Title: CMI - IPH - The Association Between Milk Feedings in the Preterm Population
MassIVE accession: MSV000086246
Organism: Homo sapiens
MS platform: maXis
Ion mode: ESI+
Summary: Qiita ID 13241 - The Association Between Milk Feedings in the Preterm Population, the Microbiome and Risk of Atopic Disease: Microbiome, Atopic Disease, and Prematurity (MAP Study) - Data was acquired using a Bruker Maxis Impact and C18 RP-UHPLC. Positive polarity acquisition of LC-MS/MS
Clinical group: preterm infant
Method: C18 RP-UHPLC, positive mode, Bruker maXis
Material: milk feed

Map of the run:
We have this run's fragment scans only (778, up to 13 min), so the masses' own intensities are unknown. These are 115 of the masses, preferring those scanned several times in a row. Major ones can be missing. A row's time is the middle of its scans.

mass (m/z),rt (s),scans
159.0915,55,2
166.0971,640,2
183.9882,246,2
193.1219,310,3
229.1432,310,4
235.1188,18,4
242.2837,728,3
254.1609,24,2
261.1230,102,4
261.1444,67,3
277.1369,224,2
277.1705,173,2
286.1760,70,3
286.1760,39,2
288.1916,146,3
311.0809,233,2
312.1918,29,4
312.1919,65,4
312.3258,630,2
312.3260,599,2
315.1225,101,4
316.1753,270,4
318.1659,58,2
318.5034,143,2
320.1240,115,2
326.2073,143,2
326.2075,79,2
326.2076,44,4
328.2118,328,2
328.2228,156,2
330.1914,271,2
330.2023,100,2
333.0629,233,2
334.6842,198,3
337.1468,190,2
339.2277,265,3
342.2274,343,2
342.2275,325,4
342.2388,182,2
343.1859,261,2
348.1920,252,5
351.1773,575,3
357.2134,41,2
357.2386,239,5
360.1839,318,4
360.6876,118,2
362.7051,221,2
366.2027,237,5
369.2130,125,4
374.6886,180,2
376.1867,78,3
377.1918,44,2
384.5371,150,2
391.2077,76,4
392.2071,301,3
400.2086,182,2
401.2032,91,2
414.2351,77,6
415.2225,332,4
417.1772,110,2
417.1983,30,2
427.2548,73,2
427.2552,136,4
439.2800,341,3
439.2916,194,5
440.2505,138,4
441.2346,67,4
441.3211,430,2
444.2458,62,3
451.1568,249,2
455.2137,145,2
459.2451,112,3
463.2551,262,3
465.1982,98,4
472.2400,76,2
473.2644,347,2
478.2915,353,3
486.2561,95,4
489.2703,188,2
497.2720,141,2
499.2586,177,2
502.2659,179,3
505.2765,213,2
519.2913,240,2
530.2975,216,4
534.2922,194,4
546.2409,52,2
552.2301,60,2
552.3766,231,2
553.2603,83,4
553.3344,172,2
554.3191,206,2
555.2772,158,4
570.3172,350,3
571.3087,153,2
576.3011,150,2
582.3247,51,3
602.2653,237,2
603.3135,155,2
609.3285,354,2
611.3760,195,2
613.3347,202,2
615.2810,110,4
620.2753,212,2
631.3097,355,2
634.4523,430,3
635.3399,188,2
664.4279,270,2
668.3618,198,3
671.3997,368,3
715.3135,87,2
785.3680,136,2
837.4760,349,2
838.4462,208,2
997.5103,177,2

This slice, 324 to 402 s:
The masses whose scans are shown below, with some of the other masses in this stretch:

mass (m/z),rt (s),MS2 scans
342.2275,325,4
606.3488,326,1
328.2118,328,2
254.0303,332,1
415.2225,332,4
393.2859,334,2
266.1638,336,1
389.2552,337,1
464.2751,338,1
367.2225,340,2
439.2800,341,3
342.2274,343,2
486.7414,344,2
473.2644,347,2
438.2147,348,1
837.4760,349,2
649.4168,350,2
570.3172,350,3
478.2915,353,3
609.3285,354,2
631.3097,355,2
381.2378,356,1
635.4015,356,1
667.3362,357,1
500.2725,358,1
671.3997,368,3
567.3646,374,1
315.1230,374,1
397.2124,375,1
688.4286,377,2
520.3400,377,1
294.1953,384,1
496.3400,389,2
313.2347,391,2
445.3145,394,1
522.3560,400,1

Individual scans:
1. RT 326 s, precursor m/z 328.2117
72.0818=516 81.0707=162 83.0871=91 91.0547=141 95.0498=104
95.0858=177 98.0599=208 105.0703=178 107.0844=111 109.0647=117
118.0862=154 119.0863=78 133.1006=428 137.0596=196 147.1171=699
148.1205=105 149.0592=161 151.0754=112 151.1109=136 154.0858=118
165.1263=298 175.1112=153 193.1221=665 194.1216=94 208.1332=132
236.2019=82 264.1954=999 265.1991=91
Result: Composition C17H30NO5+; not identified further. Class: Carboxylic acids and derivatives.
Peak assignments:
- 81.0707 C6H9+
- 91.0547 C7H7+
- 95.0498 C6H7O+
- 95.0858 C7H11+
- 98.0599 C5H8NO+
- 105.0703 C8H9+
- 109.0647 C7H9O+
- 118.0862 C5H12NO2+
- 119.0863 C9H11+
- 133.1006 C10H13+
- 137.0596 C8H9O2+
- 147.1171 C11H15+
- 149.0592 C9H9O2+
- 151.0754 C9H11O2+
- 151.1109 C10H15O+
- 154.0858 C8H12NO2+
- 175.1112 C12H15O+
- 193.1221 C12H17O2+
- 208.1332 C12H18NO2+
- 264.1954 C16H26NO2+

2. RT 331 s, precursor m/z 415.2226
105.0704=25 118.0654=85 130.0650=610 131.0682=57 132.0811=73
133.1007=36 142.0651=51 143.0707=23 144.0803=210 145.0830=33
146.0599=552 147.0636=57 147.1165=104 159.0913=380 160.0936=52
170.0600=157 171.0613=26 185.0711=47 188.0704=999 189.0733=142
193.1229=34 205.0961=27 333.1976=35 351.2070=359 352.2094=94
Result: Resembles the [M+H]+ spectrum of FA 11:1 amide of tryptophan (m/z 371.2329); the precursor differs by +CO2. Ion C23H31N2O5+, neutral C23H30N2O5. The scaffold is a hypothesis.
Peak assignments:
- 118.0654 C8H8N+
- 130.0650 C9H8N+
- 132.0811 C9H10N+
- 142.0651 C10H8N+
- 144.0803 C10H10N+
- 146.0599 C9H8NO+
- 159.0913 C10H11N2+
- 170.0600 C11H8NO+
- 188.0704 C11H10NO2+
- 193.1229 C12H17O2+

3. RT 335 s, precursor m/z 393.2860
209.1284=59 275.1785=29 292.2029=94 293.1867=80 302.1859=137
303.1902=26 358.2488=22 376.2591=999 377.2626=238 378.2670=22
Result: [M+NH4]+ of C21H33N3O3; best candidate, uncertain: CC(C)(C)C(=O)Nc1cc(NC(=O)C(C)(C)C)cc(NC(=O)C(C)(C)C)c1. Class: Benzene and substituted derivatives.
Peak assignments:
- 209.1284 C11H17N2O2+
- 293.1867 C16H25N2O3+
- 376.2591 C21H34N3O3+
Candidates for C21H33N3O3 [M+NH4]+, with the chance of each:
- CC(C)(C)C(=O)Nc1cc(NC(=O)C(C)(C)C)cc(NC(=O)C(C)(C)C)c1, p=0.67
- N-[3,5-bis(2-methylbutanoylamino)phenyl]-2-methylbutanamide, CCC(C)C(=O)Nc1cc(NC(=O)C(C)CC)cc(NC(=O)C(C)CC)c1, p=0.05
- something else, p=0.28

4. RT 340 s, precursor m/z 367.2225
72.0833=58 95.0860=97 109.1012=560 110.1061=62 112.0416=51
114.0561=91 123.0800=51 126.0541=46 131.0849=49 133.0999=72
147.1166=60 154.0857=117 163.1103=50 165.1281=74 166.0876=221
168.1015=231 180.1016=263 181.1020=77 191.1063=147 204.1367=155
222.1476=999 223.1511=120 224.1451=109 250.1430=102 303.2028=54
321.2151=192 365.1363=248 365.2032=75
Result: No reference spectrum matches. Formula: undetermined. Small ions: 154.0857 C8H12NO2+, 147.1166 C11H15+, 123.0800 C8H11O+, 109.1012 C8H13+, 95.0860 C7H11+.

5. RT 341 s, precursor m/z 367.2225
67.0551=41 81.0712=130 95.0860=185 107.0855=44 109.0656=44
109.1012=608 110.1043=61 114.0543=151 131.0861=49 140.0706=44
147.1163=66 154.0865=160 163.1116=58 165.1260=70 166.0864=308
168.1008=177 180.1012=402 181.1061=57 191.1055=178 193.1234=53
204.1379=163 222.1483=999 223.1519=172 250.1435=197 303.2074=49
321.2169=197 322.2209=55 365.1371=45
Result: Likely formula C19H30N2O5 ([M+H]+, ion C19H31N2O5+).
Peak assignments:
- 67.0551 C5H7+
- 95.0860 C7H11+
- 107.0855 C8H11+
- 109.0656 C7H9O+
- 109.1012 C8H13+
- 114.0543 C5H8NO2+
- 131.0861 C10H11+
- 140.0706 C7H10NO2+
- 147.1163 C11H15+
- 154.0865 C8H12NO2+
- 163.1116 C11H15O+
- 166.0864 C9H12NO2+
- 180.1012 C10H14NO2+
- 204.1379 C13H18NO+
- 222.1483 C13H20NO2+
- 250.1435 C14H20NO3+
- 303.2074 C18H27N2O2+
- 321.2169 C18H29N2O3+

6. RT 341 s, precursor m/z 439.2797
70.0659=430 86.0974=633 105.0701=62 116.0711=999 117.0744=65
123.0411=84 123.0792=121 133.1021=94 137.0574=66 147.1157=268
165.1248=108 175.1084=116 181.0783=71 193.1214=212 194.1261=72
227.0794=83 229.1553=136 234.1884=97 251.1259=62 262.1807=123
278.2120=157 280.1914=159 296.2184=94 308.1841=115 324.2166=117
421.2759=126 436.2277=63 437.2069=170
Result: Tentative composition C23H39N2O6+.
Peak assignments:
- 70.0659 C4H8N+
- 105.0701 C8H9+
- 116.0711 C5H10NO2+
- 175.1084 C7H15N2O3+
- 193.1214 C12H17O2+
- 229.1553 C11H21N2O3+
- 262.1807 C16H24NO2+
- 278.2120 C17H28NO2+
- 280.1914 C16H26NO3+
- 324.2166 C18H30NO4+
Candidates for C23H38N2O6 [M+H]+, with the chance of each:
- CCC(C)C(NC(=O)CC1CCC(=O)C1CCCCCO)C(=O)N1CCCC1C(=O)O (in silico), p=0.17
- something else, p=0.83

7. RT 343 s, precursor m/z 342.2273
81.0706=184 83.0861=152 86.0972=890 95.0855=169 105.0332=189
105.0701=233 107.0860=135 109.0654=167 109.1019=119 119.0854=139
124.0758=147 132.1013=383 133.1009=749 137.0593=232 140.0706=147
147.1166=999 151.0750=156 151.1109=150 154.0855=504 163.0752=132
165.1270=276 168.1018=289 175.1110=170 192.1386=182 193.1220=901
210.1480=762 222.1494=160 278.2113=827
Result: Likely formula C18H31NO5 ([M+H]+, ion C18H32NO5+). Class: Carboxylic acids and derivatives.
Peak assignments:
- 81.0706 C6H9+
- 83.0861 C6H11+
- 86.0972 C5H12N+
- 95.0855 C7H11+
- 105.0332 C7H5O+
- 105.0701 C8H9+
- 107.0860 C8H11+
- 109.0654 C7H9O+
- 109.1019 C8H13+
- 119.0854 C9H11+
- 124.0758 C7H10NO+
- 132.1013 C6H14NO2+
- 133.1009 C10H13+
- 137.0593 C8H9O2+
- 140.0706 C7H10NO2+
- 147.1166 C11H15+
- 151.0750 C9H11O2+
- 151.1109 C10H15O+
- 154.0855 C8H12NO2+
- 163.0752 C10H11O2+
- 165.1270 C11H17O+
- 168.1018 C9H14NO2+
- 175.1110 C12H15O+
- 192.1386 C12H18NO+
- 193.1220 C12H17O2+
- 210.1480 C12H20NO2+
- 222.1494 C13H20NO2+
- 278.2113 C17H28NO2+

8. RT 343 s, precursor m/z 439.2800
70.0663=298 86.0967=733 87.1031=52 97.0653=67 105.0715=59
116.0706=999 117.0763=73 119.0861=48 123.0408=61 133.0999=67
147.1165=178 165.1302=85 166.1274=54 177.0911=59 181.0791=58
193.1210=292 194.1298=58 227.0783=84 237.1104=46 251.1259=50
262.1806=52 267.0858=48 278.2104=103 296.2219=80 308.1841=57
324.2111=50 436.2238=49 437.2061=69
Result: Tentative composition C23H39N2O6+.
Peak assignments:
- 86.0967 C5H12N+
- 97.0653 C6H9O+
- 116.0706 C5H10NO2+
- 119.0861 C9H11+
- 123.0408 C2H7N2O4+
- 147.1165 C11H15+
- 177.0911 C11H13O2+
- 262.1806 C16H24NO2+
- 267.0858 C13H15O6+
- 278.2104 C17H28NO2+
- 296.2219 C17H30NO3+
Candidates for C23H38N2O6 [M+H]+, with the chance of each:
- CCC(C)C(NC(=O)CC1CCC(=O)C1CCCCCO)C(=O)N1CCCC1C(=O)O (in silico), p=0.17
- something else, p=0.83

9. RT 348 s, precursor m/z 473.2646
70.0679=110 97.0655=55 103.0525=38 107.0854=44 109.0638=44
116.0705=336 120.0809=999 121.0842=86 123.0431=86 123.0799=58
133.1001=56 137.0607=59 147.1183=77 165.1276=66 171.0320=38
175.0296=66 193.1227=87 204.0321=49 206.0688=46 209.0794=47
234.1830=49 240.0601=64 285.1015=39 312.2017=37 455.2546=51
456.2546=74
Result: Likely formula C26H36N2O6 ([M+H]+, ion C26H37N2O6+).
Peak assignments:
- 97.0655 C6H9O+
- 107.0854 C8H11+
- 109.0638 C7H9O+
- 116.0705 C5H10NO2+
- 120.0809 C8H10N+
- 123.0431 C7H7O2+
- 123.0799 C8H11O+
- 133.1001 C10H13+
- 165.1276 C11H17O+
- 193.1227 C12H17O2+
- 455.2546 C26H35N2O5+

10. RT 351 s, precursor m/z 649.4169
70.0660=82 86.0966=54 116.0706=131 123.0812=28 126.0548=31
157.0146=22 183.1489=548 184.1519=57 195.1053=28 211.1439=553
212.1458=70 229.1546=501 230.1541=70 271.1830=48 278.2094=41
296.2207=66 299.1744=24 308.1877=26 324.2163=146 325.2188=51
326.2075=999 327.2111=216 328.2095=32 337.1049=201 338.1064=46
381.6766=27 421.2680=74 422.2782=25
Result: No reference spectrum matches. Formula: undetermined. Small ions: 116.0706 C5H10NO2+, 86.0966 C5H12N+.

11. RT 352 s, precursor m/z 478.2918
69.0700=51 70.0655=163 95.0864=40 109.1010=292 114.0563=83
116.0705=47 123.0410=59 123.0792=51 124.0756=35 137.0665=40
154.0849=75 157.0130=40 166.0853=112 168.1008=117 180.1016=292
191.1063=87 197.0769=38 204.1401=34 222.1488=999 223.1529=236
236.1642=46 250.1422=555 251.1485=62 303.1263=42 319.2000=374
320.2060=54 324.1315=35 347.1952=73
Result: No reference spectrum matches. Formula: undetermined. Small ions: 109.1010 C8H13+, 70.0655 C4H8N+, 69.0700 C5H9+. Commonly read as 70.0655 (proline immonium), though other structures fit.

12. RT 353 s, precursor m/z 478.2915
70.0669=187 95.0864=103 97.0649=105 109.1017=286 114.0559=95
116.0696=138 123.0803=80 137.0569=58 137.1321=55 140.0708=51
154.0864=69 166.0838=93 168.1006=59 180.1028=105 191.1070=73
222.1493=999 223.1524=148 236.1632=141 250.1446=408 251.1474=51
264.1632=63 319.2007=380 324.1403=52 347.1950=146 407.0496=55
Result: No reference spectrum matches. Formula: undetermined. Small ions: 154.0864 C8H12NO2+, 140.0708 C7H10NO2+, 137.1321 C10H17+, 123.0803 C8H11O+, 97.0649 C6H9O+.

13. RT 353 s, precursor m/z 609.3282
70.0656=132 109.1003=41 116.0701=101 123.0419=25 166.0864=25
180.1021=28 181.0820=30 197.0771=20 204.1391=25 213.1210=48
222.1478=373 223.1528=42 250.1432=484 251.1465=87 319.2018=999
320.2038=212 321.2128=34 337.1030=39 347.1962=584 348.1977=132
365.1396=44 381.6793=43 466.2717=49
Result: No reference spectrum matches. Formula: undetermined. Small ions: 116.0701 C5H10NO2+, 70.0656 C4H8N+.

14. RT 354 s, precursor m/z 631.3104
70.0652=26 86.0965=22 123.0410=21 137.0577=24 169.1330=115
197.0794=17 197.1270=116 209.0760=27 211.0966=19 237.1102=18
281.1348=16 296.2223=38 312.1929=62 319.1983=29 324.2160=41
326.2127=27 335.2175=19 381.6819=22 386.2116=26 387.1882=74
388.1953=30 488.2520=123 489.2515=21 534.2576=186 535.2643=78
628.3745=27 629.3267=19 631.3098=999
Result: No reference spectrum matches. Formula: undetermined. Small ions: 169.1330 C9H17N2O+, 86.0965 C5H12N+, 70.0652 C4H8N+.

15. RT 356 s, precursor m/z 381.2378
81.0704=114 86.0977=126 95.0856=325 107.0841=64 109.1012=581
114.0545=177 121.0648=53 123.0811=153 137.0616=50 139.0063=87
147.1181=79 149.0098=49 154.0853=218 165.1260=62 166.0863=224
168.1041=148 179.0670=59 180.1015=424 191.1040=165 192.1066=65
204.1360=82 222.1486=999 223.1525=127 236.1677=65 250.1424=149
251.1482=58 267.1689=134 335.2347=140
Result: Likely formula C20H32N2O5 ([M+H]+, ion C20H33N2O5+).
Peak assignments:
- 81.0704 C6H9+
- 95.0856 C7H11+
- 109.1012 C8H13+
- 114.0545 C5H8NO2+
- 121.0648 C8H9O+
- 123.0811 C8H11O+
- 154.0853 C8H12NO2+
- 166.0863 C9H12NO2+
- 179.0670 C5H11N2O5+
- 180.1015 C10H14NO2+
- 222.1486 C13H20NO2+

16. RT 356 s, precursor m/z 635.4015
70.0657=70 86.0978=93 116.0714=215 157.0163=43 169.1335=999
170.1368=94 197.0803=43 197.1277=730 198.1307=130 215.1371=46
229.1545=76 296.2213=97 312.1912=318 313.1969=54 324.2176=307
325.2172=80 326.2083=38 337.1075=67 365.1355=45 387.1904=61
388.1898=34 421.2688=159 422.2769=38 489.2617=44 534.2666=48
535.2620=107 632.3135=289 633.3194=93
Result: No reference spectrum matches. Candidate ion formulas, none certain: C33H55N4O8+ 0.13. Small ions: 169.1335 C9H17N2O+.

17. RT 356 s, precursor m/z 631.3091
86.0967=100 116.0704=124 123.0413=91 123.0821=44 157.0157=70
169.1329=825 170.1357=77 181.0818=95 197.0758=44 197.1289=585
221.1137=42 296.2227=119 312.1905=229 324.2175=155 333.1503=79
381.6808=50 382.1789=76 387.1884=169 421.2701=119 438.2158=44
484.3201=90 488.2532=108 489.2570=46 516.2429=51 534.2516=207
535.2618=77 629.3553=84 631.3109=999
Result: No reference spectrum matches. Formula: undetermined. Small ions: 116.0704 C5H10NO2+, 86.0967 C5H12N+.

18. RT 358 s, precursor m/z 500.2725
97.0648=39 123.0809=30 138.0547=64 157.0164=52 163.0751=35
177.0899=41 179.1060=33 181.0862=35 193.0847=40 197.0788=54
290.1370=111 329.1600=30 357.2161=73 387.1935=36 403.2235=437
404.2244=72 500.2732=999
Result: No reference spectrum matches. Formula: undetermined. Small ions: 138.0547 C7H8NO2+, 123.0809 C8H11O+, 97.0648 C6H9O+.

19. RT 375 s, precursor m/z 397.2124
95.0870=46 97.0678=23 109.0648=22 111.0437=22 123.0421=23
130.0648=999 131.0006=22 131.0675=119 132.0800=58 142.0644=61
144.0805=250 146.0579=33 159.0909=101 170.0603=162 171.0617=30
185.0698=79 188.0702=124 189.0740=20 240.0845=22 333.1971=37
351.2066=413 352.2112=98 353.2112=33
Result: Tentative composition C23H29N2O4+.
Peak assignments:
- 130.0648 C9H8N+
- 132.0800 C9H10N+
- 142.0644 C10H8N+
- 144.0805 C10H10N+
- 159.0909 C10H11N2+
- 170.0603 C11H8NO+
- 188.0702 C11H10NO2+
- 351.2066 C22H27N2O2+
Candidates for C23H28N2O4 [M+H]+, with the chance of each:
- CCC=CCC1C(=O)CCC1CC(=O)NC(Cc1c[nH]c2ccccc12)C(=O)O, p=0.40
- something else, p=0.60

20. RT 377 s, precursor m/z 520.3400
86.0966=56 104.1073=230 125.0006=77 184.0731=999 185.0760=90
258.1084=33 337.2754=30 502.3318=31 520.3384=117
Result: Lipid: LPC 18:2 (C26H50NO7P, [M+H]+). The chain is known only by its carbons and double bonds.
Peak assignments:
- 86.0966 C5H12N+
- 104.1073 C5H14NO+
- 125.0006 C2H6O4P+
- 184.0731 C5H15NO4P+
- 520.3384 C26H51NO7P+ (precursor)

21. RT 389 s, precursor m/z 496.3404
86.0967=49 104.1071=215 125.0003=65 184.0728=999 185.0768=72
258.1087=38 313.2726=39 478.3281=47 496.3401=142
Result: Fragments are those of a lysophosphatidylcholine. Mass fits LPC 16:0, C24H50NO7P, as [M+H]+.
Peak assignments:
- 86.0967 C5H12N+
- 104.1071 C5H14NO+
- 125.0003 C2H6O4P+
- 184.0728 C5H15NO4P+
- 478.3281 C24H49NO6P+
- 496.3401 C24H51NO7P+ (precursor)

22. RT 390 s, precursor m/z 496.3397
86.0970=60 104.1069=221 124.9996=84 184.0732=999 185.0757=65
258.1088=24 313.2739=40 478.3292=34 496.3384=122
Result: Fragments are those of a lysophosphatidylcholine. Mass fits LPC 16:0, C24H50NO7P, as [M+H]+.
Peak assignments:
- 86.0970 C5H12N+
- 104.1069 C5H14NO+
- 124.9996 C2H6O4P+
- 184.0732 C5H15NO4P+
- 496.3384 C24H51NO7P+ (precursor)

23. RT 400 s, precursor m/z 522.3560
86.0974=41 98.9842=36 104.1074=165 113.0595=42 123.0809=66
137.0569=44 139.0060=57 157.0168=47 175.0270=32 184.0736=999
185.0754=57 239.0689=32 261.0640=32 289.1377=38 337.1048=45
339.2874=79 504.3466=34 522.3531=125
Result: Level 3: LPC 18:1 | C26H52NO7P | [M+H]+. The chain is known only by its carbons and double bonds.
Peak assignments:
- 86.0974 C5H12N+
- 104.1074 C5H14NO+
- 113.0595 C6H9O2+
- 123.0809 C8H11O+
- 184.0736 C5H15NO4P+
- 522.3531 C26H53NO7P+ (precursor)

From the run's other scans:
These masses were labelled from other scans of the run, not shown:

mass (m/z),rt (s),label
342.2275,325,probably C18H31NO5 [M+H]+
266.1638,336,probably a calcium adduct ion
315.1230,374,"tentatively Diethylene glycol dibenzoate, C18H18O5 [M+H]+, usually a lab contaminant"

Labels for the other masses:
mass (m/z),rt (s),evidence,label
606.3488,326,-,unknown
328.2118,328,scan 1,C17H30NO5+
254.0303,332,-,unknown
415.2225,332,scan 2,probably C23H30N2O5 [M+H]+
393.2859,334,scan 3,"tentatively CC(C)(C)C(=O)Nc1cc(NC(=O)C(C)(C)C)cc(NC(=O)C(C)(C)C)c1, C21H33N3O3 [M+NH4]+, usually a lab contaminant"
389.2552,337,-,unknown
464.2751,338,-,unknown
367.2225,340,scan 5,probably C19H30N2O5 [M+H]+
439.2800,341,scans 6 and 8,tentatively C23H39N2O6+
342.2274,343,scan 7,probably C18H31NO5 [M+H]+
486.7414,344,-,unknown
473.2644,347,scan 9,probably C26H36N2O6 [M+H]+
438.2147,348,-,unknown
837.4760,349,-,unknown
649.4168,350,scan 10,unknown
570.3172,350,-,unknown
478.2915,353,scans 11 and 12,unknown
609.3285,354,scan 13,unknown
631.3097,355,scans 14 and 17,unknown
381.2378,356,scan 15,probably C20H32N2O5 [M+H]+
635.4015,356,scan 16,unknown
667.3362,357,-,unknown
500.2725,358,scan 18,unknown
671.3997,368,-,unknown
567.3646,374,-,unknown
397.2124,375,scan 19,tentatively C23H29N2O4+
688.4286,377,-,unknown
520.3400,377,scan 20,"LPC 18:2, C26H50NO7P [M+H]+"
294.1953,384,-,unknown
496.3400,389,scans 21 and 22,"LPC 16:0, C24H50NO7P [M+H]+"
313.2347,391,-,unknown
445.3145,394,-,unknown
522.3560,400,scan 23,"LPC 18:1, C26H52NO7P [M+H]+"